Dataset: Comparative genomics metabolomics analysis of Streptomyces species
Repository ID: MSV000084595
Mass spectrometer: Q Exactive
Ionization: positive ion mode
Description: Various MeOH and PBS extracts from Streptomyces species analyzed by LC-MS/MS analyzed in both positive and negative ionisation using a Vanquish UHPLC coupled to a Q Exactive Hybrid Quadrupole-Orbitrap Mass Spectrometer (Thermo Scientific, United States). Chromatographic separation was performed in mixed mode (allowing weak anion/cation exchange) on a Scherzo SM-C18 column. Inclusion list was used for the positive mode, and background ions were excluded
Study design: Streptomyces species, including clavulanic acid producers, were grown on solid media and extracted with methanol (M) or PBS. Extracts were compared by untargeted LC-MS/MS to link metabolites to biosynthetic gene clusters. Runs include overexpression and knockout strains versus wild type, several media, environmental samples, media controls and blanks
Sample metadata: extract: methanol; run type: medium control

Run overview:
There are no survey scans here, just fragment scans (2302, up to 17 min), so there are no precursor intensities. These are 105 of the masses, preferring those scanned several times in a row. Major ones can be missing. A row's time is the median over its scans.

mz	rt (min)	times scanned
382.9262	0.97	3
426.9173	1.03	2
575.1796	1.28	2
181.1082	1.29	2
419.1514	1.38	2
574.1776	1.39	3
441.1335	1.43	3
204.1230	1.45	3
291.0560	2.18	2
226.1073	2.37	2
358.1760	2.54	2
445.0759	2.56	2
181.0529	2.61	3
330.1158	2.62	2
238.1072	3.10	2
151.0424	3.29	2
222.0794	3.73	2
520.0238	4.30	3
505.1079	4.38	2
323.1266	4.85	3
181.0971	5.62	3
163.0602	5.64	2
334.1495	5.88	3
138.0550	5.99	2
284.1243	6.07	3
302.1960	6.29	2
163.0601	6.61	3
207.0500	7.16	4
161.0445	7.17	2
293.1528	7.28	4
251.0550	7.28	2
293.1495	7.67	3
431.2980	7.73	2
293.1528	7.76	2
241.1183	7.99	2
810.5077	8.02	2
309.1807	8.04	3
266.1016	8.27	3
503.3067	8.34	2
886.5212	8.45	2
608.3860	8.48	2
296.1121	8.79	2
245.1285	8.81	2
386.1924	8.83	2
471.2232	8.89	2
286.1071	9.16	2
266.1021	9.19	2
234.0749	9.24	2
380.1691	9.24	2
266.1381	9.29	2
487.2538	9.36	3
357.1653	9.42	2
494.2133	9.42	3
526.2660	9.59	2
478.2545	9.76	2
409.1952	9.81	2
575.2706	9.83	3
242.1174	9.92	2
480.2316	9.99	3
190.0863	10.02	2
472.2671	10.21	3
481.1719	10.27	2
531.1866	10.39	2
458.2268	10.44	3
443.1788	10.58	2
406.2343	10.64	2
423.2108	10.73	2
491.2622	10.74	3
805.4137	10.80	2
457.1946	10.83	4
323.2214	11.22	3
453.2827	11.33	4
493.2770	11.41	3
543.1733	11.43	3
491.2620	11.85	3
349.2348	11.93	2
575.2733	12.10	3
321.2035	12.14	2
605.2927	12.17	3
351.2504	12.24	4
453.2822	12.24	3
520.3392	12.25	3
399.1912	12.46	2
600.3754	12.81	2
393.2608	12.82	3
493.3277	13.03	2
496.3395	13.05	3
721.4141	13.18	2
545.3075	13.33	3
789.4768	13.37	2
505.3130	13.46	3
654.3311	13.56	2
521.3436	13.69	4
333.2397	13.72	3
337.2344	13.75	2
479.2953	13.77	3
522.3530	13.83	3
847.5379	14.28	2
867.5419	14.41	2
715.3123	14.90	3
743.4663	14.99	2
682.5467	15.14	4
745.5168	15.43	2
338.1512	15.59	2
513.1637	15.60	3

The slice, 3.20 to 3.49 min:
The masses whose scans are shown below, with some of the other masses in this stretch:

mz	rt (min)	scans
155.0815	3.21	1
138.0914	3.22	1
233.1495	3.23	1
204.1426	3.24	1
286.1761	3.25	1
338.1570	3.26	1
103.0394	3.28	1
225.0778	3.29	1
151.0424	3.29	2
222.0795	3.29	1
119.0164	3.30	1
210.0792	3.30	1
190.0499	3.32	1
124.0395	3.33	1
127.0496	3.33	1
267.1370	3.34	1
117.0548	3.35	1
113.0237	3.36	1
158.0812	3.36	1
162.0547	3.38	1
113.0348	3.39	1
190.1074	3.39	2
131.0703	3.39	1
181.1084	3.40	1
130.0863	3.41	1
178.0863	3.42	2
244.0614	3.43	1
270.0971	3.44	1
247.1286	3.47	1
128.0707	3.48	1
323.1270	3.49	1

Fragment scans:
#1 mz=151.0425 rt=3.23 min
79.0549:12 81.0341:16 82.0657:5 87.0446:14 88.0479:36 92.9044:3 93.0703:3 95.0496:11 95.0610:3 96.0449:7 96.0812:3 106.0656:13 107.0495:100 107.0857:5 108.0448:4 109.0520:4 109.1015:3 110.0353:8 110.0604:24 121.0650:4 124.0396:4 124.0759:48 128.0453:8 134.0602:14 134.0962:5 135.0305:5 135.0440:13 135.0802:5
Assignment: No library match. No formula scored well. Small ions: 87.0446 C4H7O2+.

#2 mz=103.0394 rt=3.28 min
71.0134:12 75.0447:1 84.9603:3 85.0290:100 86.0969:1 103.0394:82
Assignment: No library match. No formula scored well. Precursor loses H2O to 85.0290, CH4O to 71.0134. Small ions: 85.0290 C4H5O2+.

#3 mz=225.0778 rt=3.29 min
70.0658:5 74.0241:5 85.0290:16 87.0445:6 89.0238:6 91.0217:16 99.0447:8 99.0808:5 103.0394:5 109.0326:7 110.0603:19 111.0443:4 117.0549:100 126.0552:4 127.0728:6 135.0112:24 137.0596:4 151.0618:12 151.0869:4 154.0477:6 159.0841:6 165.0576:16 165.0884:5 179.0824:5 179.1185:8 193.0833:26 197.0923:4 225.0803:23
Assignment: Tentative composition C8H17O5S+. (p = 0.70).
Peaks:
- 85.0290 C4H5O2+
- 87.0445 C4H7O2+
- 89.0238 C3H5O3+
- 91.0217 C3H7OS+
- 99.0447 C5H7O2+
- 99.0808 C6H11O+
- 103.0394 C4H7O3+
- 109.0326 C3H9O2S+
- 117.0549 C5H9O3+
- 135.0112 C4H7O3S+ (loss of C4H10O2)
- 137.0596 C8H9O2+
- 165.0576 C6H13O3S+ (loss of C2H4O2)
- 225.0803 C8H17O5S+ (precursor)

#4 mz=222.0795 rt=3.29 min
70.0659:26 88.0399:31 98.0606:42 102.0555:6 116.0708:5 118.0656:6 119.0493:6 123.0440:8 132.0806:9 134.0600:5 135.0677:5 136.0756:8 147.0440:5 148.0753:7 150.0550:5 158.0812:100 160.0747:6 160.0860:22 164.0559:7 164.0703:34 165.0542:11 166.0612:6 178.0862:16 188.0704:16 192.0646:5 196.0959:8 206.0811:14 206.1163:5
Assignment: Tentative composition C8H16NO4S+. (p = 0.67). Likely class: Carboxylic acids and derivatives.
Candidates for C8H15NO4S [M+H]+, with the chance of each:
- 5% CCC(=O)NC(CCS(C)=O)C(=O)O (in silico)
- 5% CC(=O)NC(CCS(C)=O)CC(=O)O (in silico)
- 3% CC(=O)NC(CCCS(C)=O)C(=O)O (in silico)
- 87% something else
Peaks:
- 70.0659 C4H8N+
- 88.0399 C3H6NO2+
- 98.0606 C5H8NO+
- 102.0555 C4H8NO2+
- 116.0708 C5H10NO2+
- 118.0656 C8H8N+
- 119.0493 C8H7O+
- 123.0440 C7H7O2+
- 134.0600 C8H8NO+
- 136.0756 C8H10NO+
- 150.0550 C8H8NO2+
- 158.0812 C7H12NO3+ (loss of CH4OS)

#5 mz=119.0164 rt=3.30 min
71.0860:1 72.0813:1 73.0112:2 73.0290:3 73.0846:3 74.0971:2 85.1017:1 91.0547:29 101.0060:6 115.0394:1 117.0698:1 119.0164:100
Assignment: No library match. No formula scored well. Precursor loses H2O to 101.0060. Small ions: 73.0290 C3H5O2+.

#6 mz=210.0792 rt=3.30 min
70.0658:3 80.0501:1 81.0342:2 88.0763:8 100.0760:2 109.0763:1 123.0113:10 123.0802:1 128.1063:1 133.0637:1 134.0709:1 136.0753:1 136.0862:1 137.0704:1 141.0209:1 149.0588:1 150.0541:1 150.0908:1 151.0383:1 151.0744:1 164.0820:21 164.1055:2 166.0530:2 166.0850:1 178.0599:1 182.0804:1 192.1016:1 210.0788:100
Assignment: Tentative composition C7H16NO4S+. (p = 0.86).
Peaks:
- 70.0658 C4H8N+
- 80.0501 C5H6N+
- 81.0342 C5H5O+
- 88.0763 C4H10NO+
- 100.0760 C5H10NO+
- 123.0113 C3H7O3S+ (loss of C4H9NO)
- 141.0209 C3H9O4S+ (loss of C4H7N)
- 166.0530 C5H12NO3S+ (loss of C2H4O)
- 210.0788 C7H16NO4S+ (precursor)

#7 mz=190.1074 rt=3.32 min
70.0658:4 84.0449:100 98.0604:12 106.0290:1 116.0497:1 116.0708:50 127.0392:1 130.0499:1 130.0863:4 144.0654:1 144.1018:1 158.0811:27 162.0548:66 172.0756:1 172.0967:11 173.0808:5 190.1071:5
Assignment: The ion is C8H16NO4+. (p = 0.99). Likely class: Carboxylic acids and derivatives.
Peaks:
- 84.0449 C4H6NO+
- 98.0604 C5H8NO+ (loss of C3H8O3)
- 116.0708 C5H10NO2+ (loss of C3H6O2)
- 130.0863 C6H12NO2+ (loss of C2H4O2)
- 158.0811 C7H12NO3+ (loss of CH4O)
- 172.0967 C8H14NO3+ (loss of H2O)
- 173.0808 C8H13O4+ (loss of NH3)
- 190.1071 C8H16NO4+ (precursor)

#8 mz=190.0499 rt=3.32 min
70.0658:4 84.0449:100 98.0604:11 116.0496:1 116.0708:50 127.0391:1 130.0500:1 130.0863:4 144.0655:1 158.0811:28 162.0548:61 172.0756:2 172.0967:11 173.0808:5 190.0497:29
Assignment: Likely formula C10H7NO3 ([M+H]+, ion C10H8NO3+).

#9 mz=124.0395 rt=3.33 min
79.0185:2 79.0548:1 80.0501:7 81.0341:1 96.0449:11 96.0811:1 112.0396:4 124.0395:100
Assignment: [M+H]+ of C6H5NO2; probably nicotinic acid, O=C(O)c1cccnc1 or a near isomer. (p = 0.73). Likely class: Pyridines and derivatives.
Candidates for C6H5NO2 [M+H]+, with the chance of each:
- 46% nicotinic acid, O=C(O)c1cccnc1
- 7% Isonicotinic acid, O=C(O)c1ccncc1
- 3% 1,4-dihydrofuro[3,4-b]pyrrol-6-one, O=C1OCc2cc[nH]c21
- 44% something else
Peaks:
- 79.0185 C5H3O+ (loss of CH3NO)
- 80.0501 C5H6N+ (loss of CO2)
- 81.0341 C5H5O+ (loss of HNCO)
- 96.0449 C5H6NO+ (loss of CO)
- 124.0395 C6H6NO2+ (precursor)

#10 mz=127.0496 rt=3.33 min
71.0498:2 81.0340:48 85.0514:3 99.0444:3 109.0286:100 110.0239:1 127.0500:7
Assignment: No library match. No formula scored well. Small ions: 81.0340 C5H5O+.

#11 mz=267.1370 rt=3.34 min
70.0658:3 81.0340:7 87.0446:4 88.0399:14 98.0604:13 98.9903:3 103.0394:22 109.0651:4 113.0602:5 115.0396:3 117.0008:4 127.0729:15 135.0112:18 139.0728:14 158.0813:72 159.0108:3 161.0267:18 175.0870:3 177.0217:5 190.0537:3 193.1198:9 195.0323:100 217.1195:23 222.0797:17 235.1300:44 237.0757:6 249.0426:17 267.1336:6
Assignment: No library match. No formula scored well. Precursor loses C2H7N to 222.0797. Small ions: 113.0602 C6H9O2+, 103.0394 C4H7O3+, 88.0399 C3H6NO2+, 81.0340 C5H5O+.

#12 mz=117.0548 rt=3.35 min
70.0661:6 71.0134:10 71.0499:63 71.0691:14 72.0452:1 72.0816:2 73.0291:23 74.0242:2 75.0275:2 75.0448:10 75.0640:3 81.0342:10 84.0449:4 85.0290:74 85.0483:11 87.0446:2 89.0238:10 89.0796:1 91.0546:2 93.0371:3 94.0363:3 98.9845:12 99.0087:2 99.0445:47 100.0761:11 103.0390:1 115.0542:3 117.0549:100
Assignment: Likely formula C5H8O3 ([M+H]+, ion C5H9O3+). (p = 0.76).
Peaks:
- 71.0134 C3H3O2+ (loss of C2H6O)
- 71.0499 C4H7O+ (loss of CH2O2)
- 73.0291 C3H5O2+ (loss of C2H4O)
- 75.0448 C3H7O2+ (loss of C2H2O)
- 81.0342 C5H5O+ (loss of 2 H2O)
- 85.0290 C4H5O2+ (loss of CH4O)
- 89.0238 C3H5O3+ (loss of C2H4)
- 99.0445 C5H7O2+ (loss of H2O)
- 117.0549 C5H9O3+ (precursor)

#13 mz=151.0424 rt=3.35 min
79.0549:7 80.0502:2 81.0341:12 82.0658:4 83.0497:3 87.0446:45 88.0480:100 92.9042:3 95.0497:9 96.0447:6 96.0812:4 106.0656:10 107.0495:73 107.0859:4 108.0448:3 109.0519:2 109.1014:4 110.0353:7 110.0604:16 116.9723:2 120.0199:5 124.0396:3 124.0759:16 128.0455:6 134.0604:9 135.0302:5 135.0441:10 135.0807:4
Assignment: Tentative composition C5H11O3S+. This spectrum alone may not be enough to confirm it. Much of the strong signal is not assigned to this ion.

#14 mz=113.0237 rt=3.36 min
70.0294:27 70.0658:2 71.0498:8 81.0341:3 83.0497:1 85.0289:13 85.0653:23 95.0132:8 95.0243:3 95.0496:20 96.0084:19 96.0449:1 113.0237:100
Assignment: Likely formula C5H4O3 ([M+H]+, ion C5H5O3+).

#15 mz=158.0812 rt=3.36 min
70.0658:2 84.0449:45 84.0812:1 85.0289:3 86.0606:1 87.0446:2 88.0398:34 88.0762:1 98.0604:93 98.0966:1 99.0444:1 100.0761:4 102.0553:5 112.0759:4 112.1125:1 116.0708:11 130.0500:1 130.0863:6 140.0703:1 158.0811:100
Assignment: Level 3: related to the [M+H]+ ion of N-acetyl-dl-glutamic acid, CC(=O)NC(CCC(=O)O)C(=O)O, with -O2 (-31.9898 Da). Formula C7H11NO3, [M+H]+. Most simply two oxygens fewer, position undetermined. The scaffold is a hypothesis.
Peaks:
- 70.0658 C4H8N+ (loss of C3H4O3)
- 84.0449 C4H6NO+ (loss of C3H6O2)
- 84.0812 C5H10N+ (loss of C2H2O3)
- 86.0606 C4H8NO+ (loss of C3H4O2)
- 88.0398 C3H6NO2+ (loss of C4H6O)
- 98.0604 C5H8NO+ (loss of C2H4O2)
- 102.0553 C4H8NO2+ (loss of C3H4O)
- 112.0759 C6H10NO+ (loss of CH2O2)
- 116.0708 C5H10NO2+ (loss of C2H2O)
- 130.0500 C5H8NO3+ (loss of C2H4)
- 130.0863 C6H12NO2+ (loss of CO)
- 140.0703 C7H10NO2+ (loss of H2O)
- 158.0811 C7H12NO3+ (precursor)

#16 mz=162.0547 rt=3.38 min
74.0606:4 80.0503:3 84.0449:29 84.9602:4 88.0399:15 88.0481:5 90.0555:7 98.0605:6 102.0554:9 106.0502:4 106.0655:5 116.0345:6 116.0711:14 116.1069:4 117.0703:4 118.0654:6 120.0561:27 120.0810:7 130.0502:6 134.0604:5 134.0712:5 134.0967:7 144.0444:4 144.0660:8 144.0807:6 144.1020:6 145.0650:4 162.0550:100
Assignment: Likely formula C9H7NO2 ([M+H]+, ion C9H8NO2+).

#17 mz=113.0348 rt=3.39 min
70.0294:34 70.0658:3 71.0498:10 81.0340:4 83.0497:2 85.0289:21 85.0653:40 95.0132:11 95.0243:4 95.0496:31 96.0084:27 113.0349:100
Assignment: Likely formula C4H4N2O2 ([M+H]+, ion C4H5N2O2+).

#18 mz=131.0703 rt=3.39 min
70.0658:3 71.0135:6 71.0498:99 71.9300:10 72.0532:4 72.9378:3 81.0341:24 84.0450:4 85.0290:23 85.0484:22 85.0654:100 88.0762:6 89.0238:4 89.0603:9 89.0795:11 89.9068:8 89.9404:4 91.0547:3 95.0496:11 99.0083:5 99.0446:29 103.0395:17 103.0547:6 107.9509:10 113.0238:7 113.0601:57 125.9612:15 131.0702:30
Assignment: Likely formula C6H10O3 ([M+H]+, ion C6H11O3+). (p = 0.92).
Peaks:
- 71.0135 C3H3O2+ (loss of C3H8O)
- 71.0498 C4H7O+ (loss of C2H4O2)
- 81.0341 C5H5O+
- 85.0290 C4H5O2+ (loss of C2H6O)
- 85.0654 C5H9O+ (loss of CH2O2)
- 89.0238 C3H5O3+ (loss of C3H6)
- 89.0603 C4H9O2+ (loss of C2H2O)
- 95.0496 C6H7O+ (loss of 2 H2O)
- 99.0446 C5H7O2+ (loss of CH4O)
- 103.0395 C4H7O3+ (loss of C2H4)
- 113.0601 C6H9O2+ (loss of H2O)
- 131.0702 C6H11O3+ (precursor)

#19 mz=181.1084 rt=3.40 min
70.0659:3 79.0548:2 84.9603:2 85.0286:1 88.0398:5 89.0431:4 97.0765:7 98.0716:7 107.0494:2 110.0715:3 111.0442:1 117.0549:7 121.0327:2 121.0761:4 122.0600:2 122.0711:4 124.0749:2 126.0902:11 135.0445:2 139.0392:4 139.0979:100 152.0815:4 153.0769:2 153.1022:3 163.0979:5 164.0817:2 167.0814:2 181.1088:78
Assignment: The ion is C8H13N4O+. (p = 1.00).
Peaks:
- 97.0765 C5H9N2+ (loss of C3H4N2O)
- 98.0716 C4H8N3+ (loss of C4H5NO)
- 121.0761 C7H9N2+ (loss of CH4N2O)
- 122.0711 C6H8N3+ (loss of C2H5NO)
- 139.0979 C6H11N4+ (loss of C2H2O)
- 163.0979 C8H11N4+ (loss of H2O)
- 181.1088 C8H13N4O+ (precursor)

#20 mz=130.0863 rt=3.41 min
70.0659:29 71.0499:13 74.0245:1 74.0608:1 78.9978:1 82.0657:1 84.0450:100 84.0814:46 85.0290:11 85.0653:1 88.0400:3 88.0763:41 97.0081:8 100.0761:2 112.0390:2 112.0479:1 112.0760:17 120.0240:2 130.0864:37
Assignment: Likely formula C6H11NO2 ([M+H]+, ion C6H12NO2+). (p = 0.88).
Peaks:
- 70.0659 C4H8N+ (loss of C2H4O2)
- 71.0499 C4H7O+ (loss of C2H5NO)
- 84.0450 C4H6NO+ (loss of C2H6O)
- 84.0814 C5H10N+ (loss of CH2O2)
- 85.0290 C4H5O2+ (loss of C2H7N)
- 88.0763 C4H10NO+ (loss of C2H2O)
- 112.0760 C6H10NO+ (loss of H2O)
- 130.0864 C6H12NO2+ (precursor)

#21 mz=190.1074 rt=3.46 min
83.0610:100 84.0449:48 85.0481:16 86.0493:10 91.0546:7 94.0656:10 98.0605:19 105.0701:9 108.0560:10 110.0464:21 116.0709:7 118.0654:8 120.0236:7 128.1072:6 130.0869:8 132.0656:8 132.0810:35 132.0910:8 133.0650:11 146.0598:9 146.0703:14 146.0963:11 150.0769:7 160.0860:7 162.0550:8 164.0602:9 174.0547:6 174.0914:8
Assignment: The ion is C8H16NO4+. Much of the strong signal is not assigned to this ion.

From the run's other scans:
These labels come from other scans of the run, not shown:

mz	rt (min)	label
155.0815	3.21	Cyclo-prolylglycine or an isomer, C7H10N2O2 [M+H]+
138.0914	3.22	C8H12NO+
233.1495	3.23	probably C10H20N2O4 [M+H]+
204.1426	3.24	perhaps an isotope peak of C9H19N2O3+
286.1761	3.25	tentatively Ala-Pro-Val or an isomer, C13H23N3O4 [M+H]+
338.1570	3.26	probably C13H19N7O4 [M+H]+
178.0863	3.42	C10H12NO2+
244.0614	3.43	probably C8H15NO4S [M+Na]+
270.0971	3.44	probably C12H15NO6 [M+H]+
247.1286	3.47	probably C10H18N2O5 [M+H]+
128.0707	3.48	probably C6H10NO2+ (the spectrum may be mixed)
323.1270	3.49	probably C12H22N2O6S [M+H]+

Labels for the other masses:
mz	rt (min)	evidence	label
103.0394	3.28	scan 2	no label
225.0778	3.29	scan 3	tentatively C8H17O5S+
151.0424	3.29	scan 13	tentatively C5H11O3S+ (the spectrum may be mixed)
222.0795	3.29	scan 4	tentatively C8H16NO4S+
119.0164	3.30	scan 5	no label
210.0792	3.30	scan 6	tentatively C7H16NO4S+
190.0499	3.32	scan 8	probably C10H7NO3 [M+H]+
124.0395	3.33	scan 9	likely nicotinic acid or an isomer, C6H5NO2 [M+H]+
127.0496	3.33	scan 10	no label
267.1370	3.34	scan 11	no label
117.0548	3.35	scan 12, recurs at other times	probably C5H8O3 [M+H]+ (perhaps background, or a peak's tail)
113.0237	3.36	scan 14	probably C5H4O3 [M+H]+
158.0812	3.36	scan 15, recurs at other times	probably C7H11NO3 [M+H]+ (perhaps background, or a peak's tail)
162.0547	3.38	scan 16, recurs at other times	probably C9H7NO2 [M+H]+ (perhaps background, or a peak's tail)
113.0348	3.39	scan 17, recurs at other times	probably C4H4N2O2 [M+H]+ (perhaps background, or a peak's tail)
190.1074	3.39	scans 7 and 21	C8H16NO4+
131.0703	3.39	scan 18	probably C6H10O3 [M+H]+
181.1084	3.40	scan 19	C8H13N4O+
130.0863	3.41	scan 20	probably C6H11NO2 [M+H]+